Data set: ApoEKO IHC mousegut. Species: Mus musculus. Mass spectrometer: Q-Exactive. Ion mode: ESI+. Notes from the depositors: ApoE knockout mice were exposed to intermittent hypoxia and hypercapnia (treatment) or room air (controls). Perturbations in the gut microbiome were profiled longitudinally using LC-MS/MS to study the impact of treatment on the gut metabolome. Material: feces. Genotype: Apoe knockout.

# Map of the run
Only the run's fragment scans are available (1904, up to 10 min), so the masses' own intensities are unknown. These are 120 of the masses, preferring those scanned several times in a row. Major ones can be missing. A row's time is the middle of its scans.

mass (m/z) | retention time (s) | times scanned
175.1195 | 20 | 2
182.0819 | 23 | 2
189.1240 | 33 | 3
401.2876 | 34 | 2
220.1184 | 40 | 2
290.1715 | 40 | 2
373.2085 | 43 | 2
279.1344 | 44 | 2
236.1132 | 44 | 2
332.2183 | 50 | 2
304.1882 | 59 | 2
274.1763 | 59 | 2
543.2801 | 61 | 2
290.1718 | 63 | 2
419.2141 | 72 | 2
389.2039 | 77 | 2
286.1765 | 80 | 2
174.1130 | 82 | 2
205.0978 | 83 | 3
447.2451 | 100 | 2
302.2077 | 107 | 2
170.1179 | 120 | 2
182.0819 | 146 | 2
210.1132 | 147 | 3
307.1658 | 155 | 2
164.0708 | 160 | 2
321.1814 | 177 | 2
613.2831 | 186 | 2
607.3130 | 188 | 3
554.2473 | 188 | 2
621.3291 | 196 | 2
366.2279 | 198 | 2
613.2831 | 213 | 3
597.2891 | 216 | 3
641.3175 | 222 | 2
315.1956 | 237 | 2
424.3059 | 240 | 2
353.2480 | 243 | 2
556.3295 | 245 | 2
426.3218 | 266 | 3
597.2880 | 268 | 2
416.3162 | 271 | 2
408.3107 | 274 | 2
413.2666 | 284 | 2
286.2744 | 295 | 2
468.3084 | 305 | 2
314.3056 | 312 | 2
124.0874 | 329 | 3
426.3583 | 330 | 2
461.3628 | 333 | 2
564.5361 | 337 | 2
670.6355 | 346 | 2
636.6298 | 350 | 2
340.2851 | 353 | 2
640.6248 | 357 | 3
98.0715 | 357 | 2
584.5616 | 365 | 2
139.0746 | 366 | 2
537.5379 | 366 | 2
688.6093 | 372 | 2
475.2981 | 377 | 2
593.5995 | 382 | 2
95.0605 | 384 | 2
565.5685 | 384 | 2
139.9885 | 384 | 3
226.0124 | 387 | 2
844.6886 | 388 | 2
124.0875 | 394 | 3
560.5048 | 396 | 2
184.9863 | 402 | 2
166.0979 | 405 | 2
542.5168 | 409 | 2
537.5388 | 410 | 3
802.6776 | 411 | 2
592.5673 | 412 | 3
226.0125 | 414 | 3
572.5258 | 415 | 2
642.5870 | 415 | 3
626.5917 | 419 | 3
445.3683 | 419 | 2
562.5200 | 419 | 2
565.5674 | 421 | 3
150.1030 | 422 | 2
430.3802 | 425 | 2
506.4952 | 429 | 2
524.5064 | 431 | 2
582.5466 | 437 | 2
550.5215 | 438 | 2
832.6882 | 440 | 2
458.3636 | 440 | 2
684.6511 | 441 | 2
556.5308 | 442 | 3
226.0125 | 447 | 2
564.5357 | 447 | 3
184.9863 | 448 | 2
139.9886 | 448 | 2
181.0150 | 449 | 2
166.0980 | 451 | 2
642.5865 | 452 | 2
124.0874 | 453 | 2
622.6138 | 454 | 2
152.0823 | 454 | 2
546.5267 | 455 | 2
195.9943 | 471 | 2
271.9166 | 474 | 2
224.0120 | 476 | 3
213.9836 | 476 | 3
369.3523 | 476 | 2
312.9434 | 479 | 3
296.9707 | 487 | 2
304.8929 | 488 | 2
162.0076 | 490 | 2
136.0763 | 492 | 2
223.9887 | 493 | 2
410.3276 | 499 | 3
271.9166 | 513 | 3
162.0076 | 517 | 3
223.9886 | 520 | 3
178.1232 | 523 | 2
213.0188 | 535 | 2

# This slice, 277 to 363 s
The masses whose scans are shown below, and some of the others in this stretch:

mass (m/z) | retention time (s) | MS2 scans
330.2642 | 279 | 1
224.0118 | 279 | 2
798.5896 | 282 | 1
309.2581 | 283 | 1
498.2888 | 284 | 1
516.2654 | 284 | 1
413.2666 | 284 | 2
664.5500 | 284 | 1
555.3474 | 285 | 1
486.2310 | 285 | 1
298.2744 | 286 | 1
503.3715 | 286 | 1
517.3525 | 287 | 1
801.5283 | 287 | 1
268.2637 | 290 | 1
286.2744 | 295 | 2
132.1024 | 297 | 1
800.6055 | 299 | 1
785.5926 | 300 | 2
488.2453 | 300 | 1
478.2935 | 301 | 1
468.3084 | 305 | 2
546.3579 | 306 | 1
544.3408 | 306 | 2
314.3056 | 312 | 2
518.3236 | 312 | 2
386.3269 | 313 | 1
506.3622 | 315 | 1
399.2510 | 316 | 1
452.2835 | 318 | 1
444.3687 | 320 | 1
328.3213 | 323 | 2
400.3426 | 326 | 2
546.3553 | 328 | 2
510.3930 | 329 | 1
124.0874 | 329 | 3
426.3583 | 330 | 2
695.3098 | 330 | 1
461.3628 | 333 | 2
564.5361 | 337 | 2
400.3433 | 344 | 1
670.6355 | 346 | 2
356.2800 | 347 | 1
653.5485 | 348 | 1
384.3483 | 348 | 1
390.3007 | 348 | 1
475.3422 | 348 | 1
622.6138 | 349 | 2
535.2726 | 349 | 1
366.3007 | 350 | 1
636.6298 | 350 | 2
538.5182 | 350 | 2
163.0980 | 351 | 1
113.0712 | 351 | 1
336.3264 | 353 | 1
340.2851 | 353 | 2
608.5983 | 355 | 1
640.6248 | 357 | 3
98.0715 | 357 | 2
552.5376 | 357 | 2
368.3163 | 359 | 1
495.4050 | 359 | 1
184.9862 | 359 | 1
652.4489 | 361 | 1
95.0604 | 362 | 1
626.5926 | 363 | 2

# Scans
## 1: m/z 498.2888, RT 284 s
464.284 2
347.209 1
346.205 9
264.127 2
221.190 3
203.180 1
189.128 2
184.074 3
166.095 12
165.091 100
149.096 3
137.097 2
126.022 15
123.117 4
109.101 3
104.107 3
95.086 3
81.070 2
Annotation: C26H44NO6S+; most likely C26H43NO6S as [M+H]+. No structure assigned. Confidence 0.83.
Ranked candidates for C26H43NO6S [M+H]+: Cc1c(C)c2c(c(C)c1O)CCC(C)(CCCC(C)CCCC(C)C(=O)NCCS(=O)(=O)O)O2 (in silico), p=0.16; none of these, p=0.84

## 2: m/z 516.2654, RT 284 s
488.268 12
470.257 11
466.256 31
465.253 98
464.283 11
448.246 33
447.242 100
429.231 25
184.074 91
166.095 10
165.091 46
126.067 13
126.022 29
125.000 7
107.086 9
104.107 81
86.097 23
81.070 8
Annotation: By mass alone: 126.067 C5H8N3O+, 107.086 C8H11+, 104.107 C5H14NO+, 86.097 C5H12N+, 81.070 C6H9+. Commonly read as 104.107 (choline), though other structures fit. Candidate ion formulas, none certain: C25H42NO8S+, score 0.26. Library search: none.

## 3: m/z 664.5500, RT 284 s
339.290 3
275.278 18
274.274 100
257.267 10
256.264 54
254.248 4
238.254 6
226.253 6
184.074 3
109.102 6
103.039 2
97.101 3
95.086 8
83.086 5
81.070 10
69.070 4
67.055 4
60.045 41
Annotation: Best ion formula, uncertain: C40H74NO6+. Confidence 0.50.

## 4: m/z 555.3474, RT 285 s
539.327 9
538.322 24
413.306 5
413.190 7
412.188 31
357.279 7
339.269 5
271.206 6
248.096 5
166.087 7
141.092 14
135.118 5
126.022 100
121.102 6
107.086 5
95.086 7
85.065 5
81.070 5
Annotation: Losses from the precursor: NH3 to 538.322. C29H51N2O6S+; most likely C29H47NO6S as [M+NH4]+. No structure assigned. Confidence 0.74.

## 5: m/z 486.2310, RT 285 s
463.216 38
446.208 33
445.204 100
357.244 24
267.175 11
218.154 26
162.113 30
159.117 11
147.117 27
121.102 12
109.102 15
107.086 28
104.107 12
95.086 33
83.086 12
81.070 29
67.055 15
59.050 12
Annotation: By mass alone: 162.113 C7H16NO3+, 147.117 C11H15+, 107.086 C8H11+, 95.086 C7H11+, 81.070 C6H9+. No confident formula. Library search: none.

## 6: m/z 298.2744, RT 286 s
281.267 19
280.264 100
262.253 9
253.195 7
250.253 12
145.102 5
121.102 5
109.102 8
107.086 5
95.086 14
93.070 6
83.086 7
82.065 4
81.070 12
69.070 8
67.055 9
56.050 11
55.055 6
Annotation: Losses from the precursor: H2O to 280.264. Tentatively the lipid SPB 18:2;O2 (C18H35NO2, [M+H]+). Confidence 0.58.

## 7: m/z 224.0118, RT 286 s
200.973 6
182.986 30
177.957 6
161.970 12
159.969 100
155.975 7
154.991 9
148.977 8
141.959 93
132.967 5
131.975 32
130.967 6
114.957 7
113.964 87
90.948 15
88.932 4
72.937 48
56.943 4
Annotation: Likely inorganic or metal-containing ion. Confidence 0.80.

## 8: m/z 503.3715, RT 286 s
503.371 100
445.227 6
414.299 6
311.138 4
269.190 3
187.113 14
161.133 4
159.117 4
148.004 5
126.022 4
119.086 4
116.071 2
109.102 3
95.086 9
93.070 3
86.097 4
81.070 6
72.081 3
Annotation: By mass alone: 161.133 C12H17+, 119.086 C9H11+, 95.086 C7H11+, 86.097 C5H12N+, 81.070 C6H9+. No confident formula. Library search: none.

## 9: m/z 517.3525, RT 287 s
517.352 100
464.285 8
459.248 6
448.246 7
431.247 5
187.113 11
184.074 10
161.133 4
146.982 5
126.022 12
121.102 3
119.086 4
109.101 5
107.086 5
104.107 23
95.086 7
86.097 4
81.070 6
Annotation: By mass alone: 109.101 C8H13+, 107.086 C8H11+, 104.107 C5H14NO+, 95.086 C7H11+, 81.070 C6H9+. Commonly read as 104.107 (choline), though other structures fit. No confident formula. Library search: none.

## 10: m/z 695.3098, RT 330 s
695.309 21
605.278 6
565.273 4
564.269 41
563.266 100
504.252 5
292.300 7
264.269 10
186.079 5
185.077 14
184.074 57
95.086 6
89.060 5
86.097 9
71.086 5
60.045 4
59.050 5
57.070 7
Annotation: Losses from the precursor: C5H8O4 to 563.266. By mass alone: 95.086 C7H11+, 86.097 C5H12N+, 57.070 C4H9+. No confident formula. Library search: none.

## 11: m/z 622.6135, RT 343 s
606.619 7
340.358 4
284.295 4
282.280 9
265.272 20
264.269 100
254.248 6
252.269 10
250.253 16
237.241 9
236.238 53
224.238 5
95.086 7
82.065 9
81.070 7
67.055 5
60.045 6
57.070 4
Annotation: ceramide; Cer 40:1;O2; C40H79NO3; [M+H]+. Sum composition; the individual chains are not resolved.

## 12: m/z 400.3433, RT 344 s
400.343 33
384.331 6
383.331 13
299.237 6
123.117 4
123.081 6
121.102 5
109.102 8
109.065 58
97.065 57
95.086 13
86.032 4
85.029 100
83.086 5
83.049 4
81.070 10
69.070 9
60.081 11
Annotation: acylcarnitine; CAR 16:0; C23H45NO4; [M+H]+.

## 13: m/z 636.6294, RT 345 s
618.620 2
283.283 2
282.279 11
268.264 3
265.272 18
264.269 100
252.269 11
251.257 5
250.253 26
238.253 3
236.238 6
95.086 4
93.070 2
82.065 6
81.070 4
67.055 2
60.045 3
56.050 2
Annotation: [M+H]+ of Cer 18:1;O2/23:0, C41H81NO3 (rule-based lipid annotation). Double-bond positions are not determined.

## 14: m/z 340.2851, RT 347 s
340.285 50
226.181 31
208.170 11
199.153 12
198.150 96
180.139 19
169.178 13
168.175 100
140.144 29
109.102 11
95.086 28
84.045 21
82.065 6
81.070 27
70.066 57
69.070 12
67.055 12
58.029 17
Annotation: Composition C20H38NO3+; not identified further. Confidence 0.99.

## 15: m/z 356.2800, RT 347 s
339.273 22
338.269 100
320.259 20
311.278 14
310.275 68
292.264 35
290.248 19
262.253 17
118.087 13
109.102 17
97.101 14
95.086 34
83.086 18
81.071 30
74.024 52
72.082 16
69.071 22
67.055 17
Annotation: C20H38NO4+; most likely C20H37NO4 as [M+H]+. No structure assigned. Confidence 0.96.

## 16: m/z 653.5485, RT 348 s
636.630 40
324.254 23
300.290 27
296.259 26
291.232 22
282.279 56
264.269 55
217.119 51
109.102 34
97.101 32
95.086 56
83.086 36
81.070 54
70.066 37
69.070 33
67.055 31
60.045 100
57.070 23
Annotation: By mass alone: 95.086 C7H11+, 83.086 C6H11+, 81.070 C6H9+, 70.066 C4H8N+, 60.045 C2H6NO+. Commonly read as 70.066 (proline immonium), though other structures fit. Candidate ion formulas, none certain: C38H73N2O6+, score 0.24. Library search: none.

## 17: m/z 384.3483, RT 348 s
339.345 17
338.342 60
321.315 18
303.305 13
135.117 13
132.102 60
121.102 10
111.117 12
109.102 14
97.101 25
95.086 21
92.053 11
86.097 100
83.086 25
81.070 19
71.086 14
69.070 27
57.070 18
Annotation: C23H46NO3+; most likely C23H45NO3 as [M+H]+. No structure assigned. Confidence 0.94. Likely class: Carboxylic acids and derivatives.
Ranked candidates for C23H45NO3 [M+H]+: 2-(heptadecanoylamino)-4-methylpentanoic acid, CCCCCCCCCCCCCCCCC(=O)NC(CC(C)C)C(=O)O (in silico), p=0.06; N-Stearoyl valine, CCCCCCCCCCCCCCCCCC(=O)NC(C(=O)O)C(C)C, p=0.05; 23-amino-23-oxotricosanoic acid, NC(=O)CCCCCCCCCCCCCCCCCCCCCC(=O)O, p=0.03; none of these, p=0.86

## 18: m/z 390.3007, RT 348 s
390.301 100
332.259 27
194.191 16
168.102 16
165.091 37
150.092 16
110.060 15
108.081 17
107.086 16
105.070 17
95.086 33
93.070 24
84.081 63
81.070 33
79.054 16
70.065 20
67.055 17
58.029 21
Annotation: Composition C24H40NO3+; not identified further. Confidence 0.95.

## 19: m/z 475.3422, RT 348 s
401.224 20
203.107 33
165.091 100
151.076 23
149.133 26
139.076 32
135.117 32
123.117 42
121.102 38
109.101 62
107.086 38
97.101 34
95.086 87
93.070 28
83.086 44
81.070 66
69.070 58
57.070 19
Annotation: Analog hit: Ergosterol peroxide | CC(C)C(C)C=CC(C)C1CCC2C1(C)CCC1C23C=CC2(CC(O)CCC12C)OO3 | [M+H]+ | delta +46.0055 | +CH2O2. 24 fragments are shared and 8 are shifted. So [M+H]+ of C29H46O5. The scaffold is a hypothesis.

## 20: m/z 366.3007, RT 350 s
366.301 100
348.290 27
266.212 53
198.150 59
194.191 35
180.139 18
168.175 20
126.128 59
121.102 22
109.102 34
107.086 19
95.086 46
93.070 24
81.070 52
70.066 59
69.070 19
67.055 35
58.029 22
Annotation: Composition C22H40NO3+; not identified further. Confidence 0.99.

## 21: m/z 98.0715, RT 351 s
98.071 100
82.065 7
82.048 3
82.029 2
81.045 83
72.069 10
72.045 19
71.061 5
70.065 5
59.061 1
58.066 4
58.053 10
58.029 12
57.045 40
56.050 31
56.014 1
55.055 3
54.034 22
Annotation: Composition C4H8N3+; not identified further. Confidence 1.00.

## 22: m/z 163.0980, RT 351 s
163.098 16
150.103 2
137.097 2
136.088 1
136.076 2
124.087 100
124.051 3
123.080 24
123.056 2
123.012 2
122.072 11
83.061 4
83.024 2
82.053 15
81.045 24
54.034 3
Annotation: Composition C8H11N4+; not identified further. Confidence 0.94.

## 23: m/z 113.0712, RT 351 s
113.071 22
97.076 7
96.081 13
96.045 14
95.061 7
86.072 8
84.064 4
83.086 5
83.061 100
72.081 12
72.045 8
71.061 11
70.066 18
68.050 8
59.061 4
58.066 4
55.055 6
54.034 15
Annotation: C5H9N2O+; most likely C5H8N2O as [M+H]+. No structure assigned. Confidence 0.76.

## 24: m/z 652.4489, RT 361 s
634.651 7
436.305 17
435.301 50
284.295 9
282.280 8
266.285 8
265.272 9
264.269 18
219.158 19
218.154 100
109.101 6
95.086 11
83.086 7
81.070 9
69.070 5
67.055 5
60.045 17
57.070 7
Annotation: By mass alone: 95.086 C7H11+, 83.086 C6H11+, 81.070 C6H9+, 60.045 C2H6NO+, 57.070 C4H9+. No confident formula. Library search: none.

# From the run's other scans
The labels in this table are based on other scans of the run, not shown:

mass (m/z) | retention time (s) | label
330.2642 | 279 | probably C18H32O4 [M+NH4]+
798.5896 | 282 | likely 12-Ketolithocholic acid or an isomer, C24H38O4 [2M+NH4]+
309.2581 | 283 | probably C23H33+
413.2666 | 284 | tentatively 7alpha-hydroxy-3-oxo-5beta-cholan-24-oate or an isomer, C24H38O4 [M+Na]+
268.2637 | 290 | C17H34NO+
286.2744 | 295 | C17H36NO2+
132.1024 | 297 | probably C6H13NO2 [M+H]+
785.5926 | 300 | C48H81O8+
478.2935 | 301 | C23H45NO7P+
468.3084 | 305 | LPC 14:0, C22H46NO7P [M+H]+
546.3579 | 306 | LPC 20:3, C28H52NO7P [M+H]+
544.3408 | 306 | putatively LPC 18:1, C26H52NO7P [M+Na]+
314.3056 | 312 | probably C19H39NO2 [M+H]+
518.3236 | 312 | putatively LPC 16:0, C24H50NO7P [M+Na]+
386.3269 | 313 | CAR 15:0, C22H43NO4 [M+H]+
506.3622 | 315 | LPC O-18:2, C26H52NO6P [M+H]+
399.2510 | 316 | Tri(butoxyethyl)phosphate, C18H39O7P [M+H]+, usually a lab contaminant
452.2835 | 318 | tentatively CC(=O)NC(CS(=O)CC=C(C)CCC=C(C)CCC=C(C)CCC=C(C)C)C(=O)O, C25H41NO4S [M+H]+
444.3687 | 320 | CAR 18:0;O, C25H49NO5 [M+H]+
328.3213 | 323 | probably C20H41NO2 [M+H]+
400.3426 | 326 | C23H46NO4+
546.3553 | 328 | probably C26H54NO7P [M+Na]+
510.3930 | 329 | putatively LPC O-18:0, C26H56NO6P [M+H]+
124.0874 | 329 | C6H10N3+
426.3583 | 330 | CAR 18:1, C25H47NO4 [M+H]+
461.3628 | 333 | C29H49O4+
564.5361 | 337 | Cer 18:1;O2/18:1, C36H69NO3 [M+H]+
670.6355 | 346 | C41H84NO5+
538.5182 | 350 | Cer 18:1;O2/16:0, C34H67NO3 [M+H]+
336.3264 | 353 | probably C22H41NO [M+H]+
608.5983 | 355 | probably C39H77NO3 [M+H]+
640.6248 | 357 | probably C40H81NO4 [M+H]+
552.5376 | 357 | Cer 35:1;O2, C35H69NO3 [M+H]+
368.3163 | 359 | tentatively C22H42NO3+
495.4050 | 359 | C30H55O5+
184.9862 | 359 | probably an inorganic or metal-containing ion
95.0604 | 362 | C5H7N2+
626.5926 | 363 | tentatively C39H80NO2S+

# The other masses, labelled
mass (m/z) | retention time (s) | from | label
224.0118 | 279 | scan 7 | probably an inorganic or metal-containing ion
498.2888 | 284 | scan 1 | probably C26H43NO6S [M+H]+
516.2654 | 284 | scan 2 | unassigned
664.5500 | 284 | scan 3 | tentatively C40H74NO6+
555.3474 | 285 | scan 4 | probably C29H47NO6S [M+NH4]+
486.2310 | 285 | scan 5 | unassigned
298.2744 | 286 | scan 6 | tentatively SPB 18:2;O2, C18H35NO2 [M+H]+
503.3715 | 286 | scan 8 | unassigned
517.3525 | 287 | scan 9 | unassigned
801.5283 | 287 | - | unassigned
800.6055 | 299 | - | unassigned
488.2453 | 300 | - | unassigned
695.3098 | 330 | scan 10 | unassigned
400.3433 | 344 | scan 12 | CAR 16:0, C23H45NO4 [M+H]+
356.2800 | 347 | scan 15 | probably C20H37NO4 [M+H]+
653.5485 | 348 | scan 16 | unassigned
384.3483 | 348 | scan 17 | probably C23H45NO3 [M+H]+
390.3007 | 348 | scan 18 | C24H40NO3+
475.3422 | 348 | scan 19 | probably C29H46O5 [M+H]+
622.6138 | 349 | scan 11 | Cer 40:1;O2, C40H79NO3 [M+H]+
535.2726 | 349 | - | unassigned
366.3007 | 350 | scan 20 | C22H40NO3+
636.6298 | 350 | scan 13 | Cer 18:1;O2/23:0, C41H81NO3 [M+H]+
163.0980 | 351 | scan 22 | C8H11N4+
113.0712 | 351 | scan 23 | probably C5H8N2O [M+H]+
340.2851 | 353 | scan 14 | C20H38NO3+
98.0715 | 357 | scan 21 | C4H8N3+
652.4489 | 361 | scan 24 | unassigned